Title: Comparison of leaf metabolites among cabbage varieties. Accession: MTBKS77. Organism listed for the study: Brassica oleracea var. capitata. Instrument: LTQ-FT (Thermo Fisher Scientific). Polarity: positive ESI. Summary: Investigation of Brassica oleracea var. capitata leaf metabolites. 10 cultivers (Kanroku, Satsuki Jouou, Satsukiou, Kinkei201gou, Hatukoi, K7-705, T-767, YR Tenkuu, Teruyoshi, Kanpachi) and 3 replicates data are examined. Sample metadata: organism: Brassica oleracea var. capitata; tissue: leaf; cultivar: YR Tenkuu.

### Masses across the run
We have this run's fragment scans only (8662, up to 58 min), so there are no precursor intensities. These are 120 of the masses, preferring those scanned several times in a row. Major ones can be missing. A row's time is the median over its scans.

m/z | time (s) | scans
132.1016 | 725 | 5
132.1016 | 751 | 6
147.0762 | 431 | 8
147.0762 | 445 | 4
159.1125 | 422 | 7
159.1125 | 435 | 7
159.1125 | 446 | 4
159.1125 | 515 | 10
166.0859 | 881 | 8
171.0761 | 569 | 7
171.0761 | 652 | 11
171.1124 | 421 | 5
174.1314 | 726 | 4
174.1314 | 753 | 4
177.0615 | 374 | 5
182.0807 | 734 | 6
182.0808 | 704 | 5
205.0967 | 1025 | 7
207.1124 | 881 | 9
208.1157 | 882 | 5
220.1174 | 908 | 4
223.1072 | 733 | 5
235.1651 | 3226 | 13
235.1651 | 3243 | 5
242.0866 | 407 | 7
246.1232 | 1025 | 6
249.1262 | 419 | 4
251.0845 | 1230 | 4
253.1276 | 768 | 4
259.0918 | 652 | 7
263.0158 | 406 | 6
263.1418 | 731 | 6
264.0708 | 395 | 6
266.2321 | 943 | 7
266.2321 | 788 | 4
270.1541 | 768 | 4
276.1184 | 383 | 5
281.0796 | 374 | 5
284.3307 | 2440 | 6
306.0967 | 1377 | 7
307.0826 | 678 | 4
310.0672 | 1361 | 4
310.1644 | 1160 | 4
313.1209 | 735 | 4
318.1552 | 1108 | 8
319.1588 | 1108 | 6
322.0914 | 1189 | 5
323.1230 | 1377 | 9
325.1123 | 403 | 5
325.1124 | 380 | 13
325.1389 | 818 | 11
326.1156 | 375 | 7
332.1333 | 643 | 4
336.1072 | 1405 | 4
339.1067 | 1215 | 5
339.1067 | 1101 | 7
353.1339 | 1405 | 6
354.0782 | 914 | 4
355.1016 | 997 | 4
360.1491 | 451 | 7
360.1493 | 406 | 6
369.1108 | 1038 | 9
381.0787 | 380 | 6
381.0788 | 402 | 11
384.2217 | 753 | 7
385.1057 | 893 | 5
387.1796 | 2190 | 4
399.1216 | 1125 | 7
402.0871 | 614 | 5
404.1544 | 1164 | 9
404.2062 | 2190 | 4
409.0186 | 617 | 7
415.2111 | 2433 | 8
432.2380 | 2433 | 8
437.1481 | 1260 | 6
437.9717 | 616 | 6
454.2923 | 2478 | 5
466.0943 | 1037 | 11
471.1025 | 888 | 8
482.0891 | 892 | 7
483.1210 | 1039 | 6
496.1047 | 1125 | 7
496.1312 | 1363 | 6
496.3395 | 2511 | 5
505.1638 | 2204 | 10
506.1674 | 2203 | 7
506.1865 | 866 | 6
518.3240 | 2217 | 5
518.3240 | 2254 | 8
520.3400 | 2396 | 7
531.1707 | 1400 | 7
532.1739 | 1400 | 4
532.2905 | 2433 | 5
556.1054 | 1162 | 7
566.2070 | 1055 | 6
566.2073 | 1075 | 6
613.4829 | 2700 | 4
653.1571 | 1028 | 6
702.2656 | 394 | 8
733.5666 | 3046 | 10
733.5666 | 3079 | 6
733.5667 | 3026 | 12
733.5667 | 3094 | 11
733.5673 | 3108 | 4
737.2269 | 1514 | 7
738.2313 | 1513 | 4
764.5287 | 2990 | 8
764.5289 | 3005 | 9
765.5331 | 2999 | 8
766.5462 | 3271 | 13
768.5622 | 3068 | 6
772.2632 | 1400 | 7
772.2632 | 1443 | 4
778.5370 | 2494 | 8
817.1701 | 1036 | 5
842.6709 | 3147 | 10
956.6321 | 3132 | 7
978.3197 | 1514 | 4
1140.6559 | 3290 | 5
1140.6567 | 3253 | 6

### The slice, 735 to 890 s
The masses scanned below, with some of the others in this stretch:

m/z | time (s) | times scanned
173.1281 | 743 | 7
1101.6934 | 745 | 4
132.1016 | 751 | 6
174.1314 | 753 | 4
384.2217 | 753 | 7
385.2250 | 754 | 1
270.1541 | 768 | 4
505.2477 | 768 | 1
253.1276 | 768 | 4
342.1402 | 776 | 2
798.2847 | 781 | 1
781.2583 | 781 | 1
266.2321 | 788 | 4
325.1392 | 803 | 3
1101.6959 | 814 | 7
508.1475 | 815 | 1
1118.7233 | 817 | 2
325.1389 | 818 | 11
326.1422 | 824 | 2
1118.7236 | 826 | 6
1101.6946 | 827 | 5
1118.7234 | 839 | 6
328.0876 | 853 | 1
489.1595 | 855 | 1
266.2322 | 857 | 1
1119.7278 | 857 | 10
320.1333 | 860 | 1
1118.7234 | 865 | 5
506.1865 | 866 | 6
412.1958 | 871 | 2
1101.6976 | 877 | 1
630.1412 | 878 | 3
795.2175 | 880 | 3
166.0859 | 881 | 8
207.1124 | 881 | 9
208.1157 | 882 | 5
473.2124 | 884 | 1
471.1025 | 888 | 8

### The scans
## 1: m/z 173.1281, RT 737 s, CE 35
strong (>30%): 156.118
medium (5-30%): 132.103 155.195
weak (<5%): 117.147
The ion is C8H17N2O2+. A better scan would help confirm this. Much of the strong signal is not assigned to this ion.

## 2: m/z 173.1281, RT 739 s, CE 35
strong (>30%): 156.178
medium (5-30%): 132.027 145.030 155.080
The ion is C8H17N2O2+. A better scan would help confirm this. Much of the strong signal is not assigned to this ion.

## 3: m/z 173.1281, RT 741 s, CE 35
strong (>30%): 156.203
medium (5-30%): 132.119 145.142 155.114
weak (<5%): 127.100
Ion formula probably C8H17N2O2+. A better scan would help confirm this. Much of the strong signal is not assigned to this ion.

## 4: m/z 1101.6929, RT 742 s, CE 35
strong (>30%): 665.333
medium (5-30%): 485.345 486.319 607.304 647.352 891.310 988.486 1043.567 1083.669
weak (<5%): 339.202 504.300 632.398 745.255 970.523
Tentatively Aureobasidin A, CCC(C)C1NC(=O)C2CCCN2C(=O)C(Cc2ccccc2)N(C)C(=O)C(Cc2ccccc2)NC(=O)C(C(C)C)N(C)C(=O)C(C(C)CC)OC(=O)C(C(C)(C)O)N(C)C(=O)C(CC(C)C)NC(=O)C(C(C)C)N(C)C1=O or a related isomer (C60H92N8O11, [M+H]+). Confidence 0.52. Likely class: Peptidomimetics. A better scan would help confirm this.

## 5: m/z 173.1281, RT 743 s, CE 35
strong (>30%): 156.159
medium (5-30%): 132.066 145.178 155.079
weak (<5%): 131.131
The ion is C8H17N2O2+. A better scan would help confirm this. Much of the strong signal is not assigned to this ion.

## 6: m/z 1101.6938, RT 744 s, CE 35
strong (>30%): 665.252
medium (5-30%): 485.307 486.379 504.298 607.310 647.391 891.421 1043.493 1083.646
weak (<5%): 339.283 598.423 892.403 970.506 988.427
Tentatively Aureobasidin A, CCC(C)C1NC(=O)C2CCCN2C(=O)C(Cc2ccccc2)N(C)C(=O)C(Cc2ccccc2)NC(=O)C(C(C)C)N(C)C(=O)C(C(C)CC)OC(=O)C(C(C)(C)O)N(C)C(=O)C(CC(C)C)NC(=O)C(C(C)C)N(C)C1=O or a related isomer (C60H92N8O11, [M+H]+). A better scan would help confirm this. Confidence 0.52.
Peak formulas, by exact mass:
- 665.252 = C32H37N6O10+

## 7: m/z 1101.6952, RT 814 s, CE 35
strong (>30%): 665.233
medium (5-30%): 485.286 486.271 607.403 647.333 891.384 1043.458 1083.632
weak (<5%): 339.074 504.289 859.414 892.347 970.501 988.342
Tentatively Aureobasidin A, CCC(C)C1NC(=O)C2CCCN2C(=O)C(Cc2ccccc2)N(C)C(=O)C(Cc2ccccc2)NC(=O)C(C(C)C)N(C)C(=O)C(C(C)CC)OC(=O)C(C(C)(C)O)N(C)C(=O)C(CC(C)C)NC(=O)C(C(C)C)N(C)C1=O or a related isomer (C60H92N8O11, [M+H]+). A better scan would help confirm this. Confidence 0.52.
Peak formulas, by exact mass:
- 665.233 = C30H33N8O10+

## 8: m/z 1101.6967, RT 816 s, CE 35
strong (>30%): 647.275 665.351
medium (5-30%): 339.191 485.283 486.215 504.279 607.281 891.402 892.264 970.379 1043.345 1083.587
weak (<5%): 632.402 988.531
Tentatively Aureobasidin A, CCC(C)C1NC(=O)C2CCCN2C(=O)C(Cc2ccccc2)N(C)C(=O)C(Cc2ccccc2)NC(=O)C(C(C)C)N(C)C(=O)C(C(C)CC)OC(=O)C(C(C)(C)O)N(C)C(=O)C(CC(C)C)NC(=O)C(C(C)C)N(C)C1=O or a related isomer (C60H92N8O11, [M+H]+). A better scan would help confirm this. Confidence 0.52.

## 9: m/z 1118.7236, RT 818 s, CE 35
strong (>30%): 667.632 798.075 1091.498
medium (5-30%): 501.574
Ion formula probably C60H96N9O11+. This ion alone may not settle the call. Much of the strong signal is not assigned to this ion.

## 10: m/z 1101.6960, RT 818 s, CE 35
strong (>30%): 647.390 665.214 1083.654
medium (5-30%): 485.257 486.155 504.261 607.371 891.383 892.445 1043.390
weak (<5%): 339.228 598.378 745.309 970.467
Tentatively Aureobasidin A, CCC(C)C1NC(=O)C2CCCN2C(=O)C(Cc2ccccc2)N(C)C(=O)C(Cc2ccccc2)NC(=O)C(C(C)C)N(C)C(=O)C(C(C)CC)OC(=O)C(C(C)(C)O)N(C)C(=O)C(CC(C)C)NC(=O)C(C(C)C)N(C)C1=O or a related isomer (C60H92N8O11, [M+H]+). A better scan would help confirm this. Confidence 0.52.
Peak formulas, by exact mass:
- 665.214 = C31H33N6O11+
- 745.309 = C39H45N4O11+

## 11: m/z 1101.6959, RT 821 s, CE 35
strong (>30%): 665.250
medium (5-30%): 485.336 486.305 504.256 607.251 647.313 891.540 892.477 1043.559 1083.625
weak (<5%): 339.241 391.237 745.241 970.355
Tentatively Aureobasidin A, CCC(C)C1NC(=O)C2CCCN2C(=O)C(Cc2ccccc2)N(C)C(=O)C(Cc2ccccc2)NC(=O)C(C(C)C)N(C)C(=O)C(C(C)CC)OC(=O)C(C(C)(C)O)N(C)C(=O)C(CC(C)C)NC(=O)C(C(C)C)N(C)C1=O or a related isomer (C60H92N8O11, [M+H]+). A better scan would help confirm this. Confidence 0.52.
Peak formulas, by exact mass:
- 892.477 = C46H66N7O11+

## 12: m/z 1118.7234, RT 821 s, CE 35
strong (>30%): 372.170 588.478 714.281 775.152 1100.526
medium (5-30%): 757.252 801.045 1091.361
Ion formula probably C60H96N9O11+. This ion alone may not settle the call. Much of the strong signal is not assigned to this ion.

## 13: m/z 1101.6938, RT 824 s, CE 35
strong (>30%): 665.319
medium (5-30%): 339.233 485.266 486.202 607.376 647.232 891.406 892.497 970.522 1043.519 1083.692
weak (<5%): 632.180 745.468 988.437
Tentatively Aureobasidin A, CCC(C)C1NC(=O)C2CCCN2C(=O)C(Cc2ccccc2)N(C)C(=O)C(Cc2ccccc2)NC(=O)C(C(C)C)N(C)C(=O)C(C(C)CC)OC(=O)C(C(C)(C)O)N(C)C(=O)C(CC(C)C)NC(=O)C(C(C)C)N(C)C1=O or a related isomer (C60H92N8O11, [M+H]+). A better scan would help confirm this. Confidence 0.52.
Peak formulas, by exact mass:
- 647.232 = C33H35N4O10+
- 1083.692 = C60H91N8O10+ loss of H2O

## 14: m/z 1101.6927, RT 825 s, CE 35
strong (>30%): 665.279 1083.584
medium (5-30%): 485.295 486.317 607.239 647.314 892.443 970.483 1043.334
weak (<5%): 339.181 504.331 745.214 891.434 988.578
Tentatively Aureobasidin A, CCC(C)C1NC(=O)C2CCCN2C(=O)C(Cc2ccccc2)N(C)C(=O)C(Cc2ccccc2)NC(=O)C(C(C)C)N(C)C(=O)C(C(C)CC)OC(=O)C(C(C)(C)O)N(C)C(=O)C(CC(C)C)NC(=O)C(C(C)C)N(C)C1=O or a related isomer (C60H92N8O11, [M+H]+). A better scan would help confirm this. Confidence 0.52.
Peak formulas, by exact mass:
- 665.279 = C34H41N4O10+
- 988.578 = C53H78N7O11+ loss of C7H15N

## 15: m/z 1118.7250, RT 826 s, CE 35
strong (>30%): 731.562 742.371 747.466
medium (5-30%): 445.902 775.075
Ion formula probably C60H96N9O11+. This ion alone may not settle the call. Confidence 0.73.

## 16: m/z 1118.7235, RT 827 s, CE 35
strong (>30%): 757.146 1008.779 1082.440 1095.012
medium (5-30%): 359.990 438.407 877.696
Ion formula probably C60H96N9O11+. This ion alone may not settle the call. Much of the strong signal is not assigned to this ion.

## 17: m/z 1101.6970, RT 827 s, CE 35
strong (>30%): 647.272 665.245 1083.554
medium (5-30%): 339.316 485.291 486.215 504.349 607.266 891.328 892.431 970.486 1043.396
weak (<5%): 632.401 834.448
Tentatively Aureobasidin A, CCC(C)C1NC(=O)C2CCCN2C(=O)C(Cc2ccccc2)N(C)C(=O)C(Cc2ccccc2)NC(=O)C(C(C)C)N(C)C(=O)C(C(C)CC)OC(=O)C(C(C)(C)O)N(C)C(=O)C(CC(C)C)NC(=O)C(C(C)C)N(C)C1=O or a related isomer (C60H92N8O11, [M+H]+). A better scan would help confirm this. Confidence 0.52.
Peak formulas, by exact mass:
- 665.245 = C33H37N4O11+

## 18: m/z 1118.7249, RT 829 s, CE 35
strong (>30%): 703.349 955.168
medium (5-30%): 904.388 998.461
Ion formula probably C60H96N9O11+. This ion alone may not settle the call. Much of the strong signal is not assigned to this ion.

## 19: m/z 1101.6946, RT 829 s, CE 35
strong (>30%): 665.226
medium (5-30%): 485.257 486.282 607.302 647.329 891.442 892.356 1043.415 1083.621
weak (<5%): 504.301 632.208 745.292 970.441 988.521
Tentatively Aureobasidin A, CCC(C)C1NC(=O)C2CCCN2C(=O)C(Cc2ccccc2)N(C)C(=O)C(Cc2ccccc2)NC(=O)C(C(C)C)N(C)C(=O)C(C(C)CC)OC(=O)C(C(C)(C)O)N(C)C(=O)C(CC(C)C)NC(=O)C(C(C)C)N(C)C1=O or a related isomer (C60H92N8O11, [M+H]+). A better scan would help confirm this. Confidence 0.52.

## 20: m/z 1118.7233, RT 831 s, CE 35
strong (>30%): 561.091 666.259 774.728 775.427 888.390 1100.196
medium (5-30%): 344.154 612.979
Ion formula probably C60H96N9O11+. This ion alone may not settle the call.

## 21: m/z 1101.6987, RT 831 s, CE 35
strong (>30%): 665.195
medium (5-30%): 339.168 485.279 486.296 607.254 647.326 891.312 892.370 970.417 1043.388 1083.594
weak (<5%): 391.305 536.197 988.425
Tentatively Aureobasidin A, CCC(C)C1NC(=O)C2CCCN2C(=O)C(Cc2ccccc2)N(C)C(=O)C(Cc2ccccc2)NC(=O)C(C(C)C)N(C)C(=O)C(C(C)CC)OC(=O)C(C(C)(C)O)N(C)C(=O)C(CC(C)C)NC(=O)C(C(C)C)N(C)C1=O or a related isomer (C60H92N8O11, [M+H]+). A better scan would help confirm this. Confidence 0.52.
Peak formulas, by exact mass:
- 665.195 = C29H29N8O11+

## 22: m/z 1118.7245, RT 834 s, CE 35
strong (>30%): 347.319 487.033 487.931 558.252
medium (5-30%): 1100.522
Ion formula probably C60H96N9O11+. This ion alone may not settle the call. Confidence 0.71.
Peak formulas, by exact mass:
- 347.319 = C21H39N4+

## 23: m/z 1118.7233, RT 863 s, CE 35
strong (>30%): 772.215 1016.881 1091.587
Ion formula probably C60H96N9O11+. A better scan would help confirm this. Much of the strong signal is not assigned to this ion.

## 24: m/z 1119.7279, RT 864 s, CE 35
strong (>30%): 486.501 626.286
Likely Aureobasidin A, CCC(C)C1NC(=O)C2CCCN2C(=O)C(Cc2ccccc2)N(C)C(=O)C(Cc2ccccc2)NC(=O)C(C(C)C)N(C)C(=O)C(C(C)CC)OC(=O)C(C(C)(C)O)N(C)C(=O)C(CC(C)C)NC(=O)C(C(C)C)N(C)C1=O or a close isomer (C60H92N8O11, [M+NH4]+). The selected precursor is its M+1 isotope peak. Confidence 0.73.

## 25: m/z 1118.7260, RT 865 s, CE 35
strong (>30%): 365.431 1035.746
Ion formula probably C60H96N9O11+. A better scan would help confirm this. Much of the strong signal is not assigned to this ion.

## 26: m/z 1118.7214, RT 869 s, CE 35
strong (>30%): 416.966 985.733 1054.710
Ion formula probably C60H96N9O11+. A better scan would help confirm this. Confidence 0.80.
Peak formulas, by exact mass:
- 1054.710 = C59H92N9O8+ loss of CH2O2 + H2O

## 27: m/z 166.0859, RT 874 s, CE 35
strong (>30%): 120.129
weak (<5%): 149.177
Ion formula probably C9H12NO2+. A better scan would help confirm this. Much of the strong signal is not assigned to this ion.

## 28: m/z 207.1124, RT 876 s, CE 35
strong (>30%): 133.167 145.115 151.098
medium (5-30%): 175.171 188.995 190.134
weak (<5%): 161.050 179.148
Ion formula probably C11H15N2O2+. This ion alone may not settle the call. Confidence 0.77.

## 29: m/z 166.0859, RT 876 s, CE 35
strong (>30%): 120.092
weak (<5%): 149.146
Ion formula probably C9H12NO2+. Much of the strong signal is not assigned to this ion.

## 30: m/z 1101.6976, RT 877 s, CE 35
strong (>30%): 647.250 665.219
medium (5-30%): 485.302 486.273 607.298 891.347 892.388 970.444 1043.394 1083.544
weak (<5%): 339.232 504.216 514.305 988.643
Tentatively Aureobasidin A, CCC(C)C1NC(=O)C2CCCN2C(=O)C(Cc2ccccc2)N(C)C(=O)C(Cc2ccccc2)NC(=O)C(C(C)C)N(C)C(=O)C(C(C)CC)OC(=O)C(C(C)(C)O)N(C)C(=O)C(CC(C)C)NC(=O)C(C(C)C)N(C)C1=O or a related isomer (C60H92N8O11, [M+H]+). Confidence 0.56.
Peak formulas, by exact mass:
- 665.219 = C31H33N6O11+

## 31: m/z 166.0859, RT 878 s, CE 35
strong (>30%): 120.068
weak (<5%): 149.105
The ion is C9H12NO2+. A better scan would help confirm this. Much of the strong signal is not assigned to this ion.

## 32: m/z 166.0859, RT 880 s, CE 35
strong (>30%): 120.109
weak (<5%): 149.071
Ion formula probably C9H12NO2+. A better scan would help confirm this. Much of the strong signal is not assigned to this ion.

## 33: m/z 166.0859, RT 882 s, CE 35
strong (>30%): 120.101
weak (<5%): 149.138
The ion is C9H12NO2+. A better scan would help confirm this. Much of the strong signal is not assigned to this ion.

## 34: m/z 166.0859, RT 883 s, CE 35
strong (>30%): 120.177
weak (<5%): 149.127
Ion formula probably C9H12NO2+. A better scan would help confirm this. Much of the strong signal is not assigned to this ion.

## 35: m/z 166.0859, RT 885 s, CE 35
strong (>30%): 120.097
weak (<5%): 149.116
Ion formula probably C9H12NO2+. A better scan would help confirm this. Much of the strong signal is not assigned to this ion.

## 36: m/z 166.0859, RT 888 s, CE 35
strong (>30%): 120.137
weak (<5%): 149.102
The ion is C9H12NO2+. A better scan would help confirm this. Much of the strong signal is not assigned to this ion.

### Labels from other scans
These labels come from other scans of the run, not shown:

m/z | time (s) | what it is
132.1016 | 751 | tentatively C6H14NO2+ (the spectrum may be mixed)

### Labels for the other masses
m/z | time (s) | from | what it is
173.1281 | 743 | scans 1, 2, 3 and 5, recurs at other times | probably C8H17N2O2+ (the spectrum may be mixed) (perhaps background, or a peak's tail)
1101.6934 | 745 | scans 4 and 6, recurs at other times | tentatively Aureobasidin A or an isomer, C60H92N8O11 [M+H]+ (perhaps background, or a peak's tail)
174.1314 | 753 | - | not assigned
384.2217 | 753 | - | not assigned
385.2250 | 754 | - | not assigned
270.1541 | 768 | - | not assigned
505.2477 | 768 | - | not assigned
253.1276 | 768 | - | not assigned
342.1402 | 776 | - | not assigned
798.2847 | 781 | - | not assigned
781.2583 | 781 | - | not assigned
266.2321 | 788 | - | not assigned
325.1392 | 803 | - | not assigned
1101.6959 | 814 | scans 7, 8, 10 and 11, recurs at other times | tentatively Aureobasidin A or an isomer, C60H92N8O11 [M+H]+ (perhaps background, or a peak's tail)
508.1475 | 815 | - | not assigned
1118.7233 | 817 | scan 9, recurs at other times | tentatively C60H96N9O11+ (the spectrum may be mixed) (perhaps background, or a peak's tail)
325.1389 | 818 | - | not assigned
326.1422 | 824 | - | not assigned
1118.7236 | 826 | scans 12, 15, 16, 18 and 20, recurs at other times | tentatively C60H96N9O11+ (the spectrum may be mixed) (perhaps background, or a peak's tail)
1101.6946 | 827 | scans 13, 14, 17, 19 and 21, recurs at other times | tentatively Aureobasidin A or an isomer, C60H92N8O11 [M+H]+ (perhaps background, or a peak's tail)
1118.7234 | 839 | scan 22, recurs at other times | tentatively C60H96N9O11+ (perhaps background, or a peak's tail)
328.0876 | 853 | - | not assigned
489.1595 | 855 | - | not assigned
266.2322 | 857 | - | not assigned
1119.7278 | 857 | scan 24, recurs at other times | perhaps an isotope peak of C60H96N9O11+ (perhaps background, or a peak's tail)
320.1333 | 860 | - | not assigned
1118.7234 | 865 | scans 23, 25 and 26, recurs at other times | tentatively C60H96N9O11+ (the spectrum may be mixed) (perhaps background, or a peak's tail)
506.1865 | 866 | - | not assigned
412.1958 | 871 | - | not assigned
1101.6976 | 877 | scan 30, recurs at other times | tentatively Aureobasidin A or an isomer, C60H92N8O11 [M+H]+ (perhaps background, or a peak's tail)
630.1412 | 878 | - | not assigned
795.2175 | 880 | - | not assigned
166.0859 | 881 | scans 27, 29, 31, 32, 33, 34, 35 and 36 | tentatively C9H12NO2+ (the spectrum may be mixed)
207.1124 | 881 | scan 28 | tentatively C11H15N2O2+
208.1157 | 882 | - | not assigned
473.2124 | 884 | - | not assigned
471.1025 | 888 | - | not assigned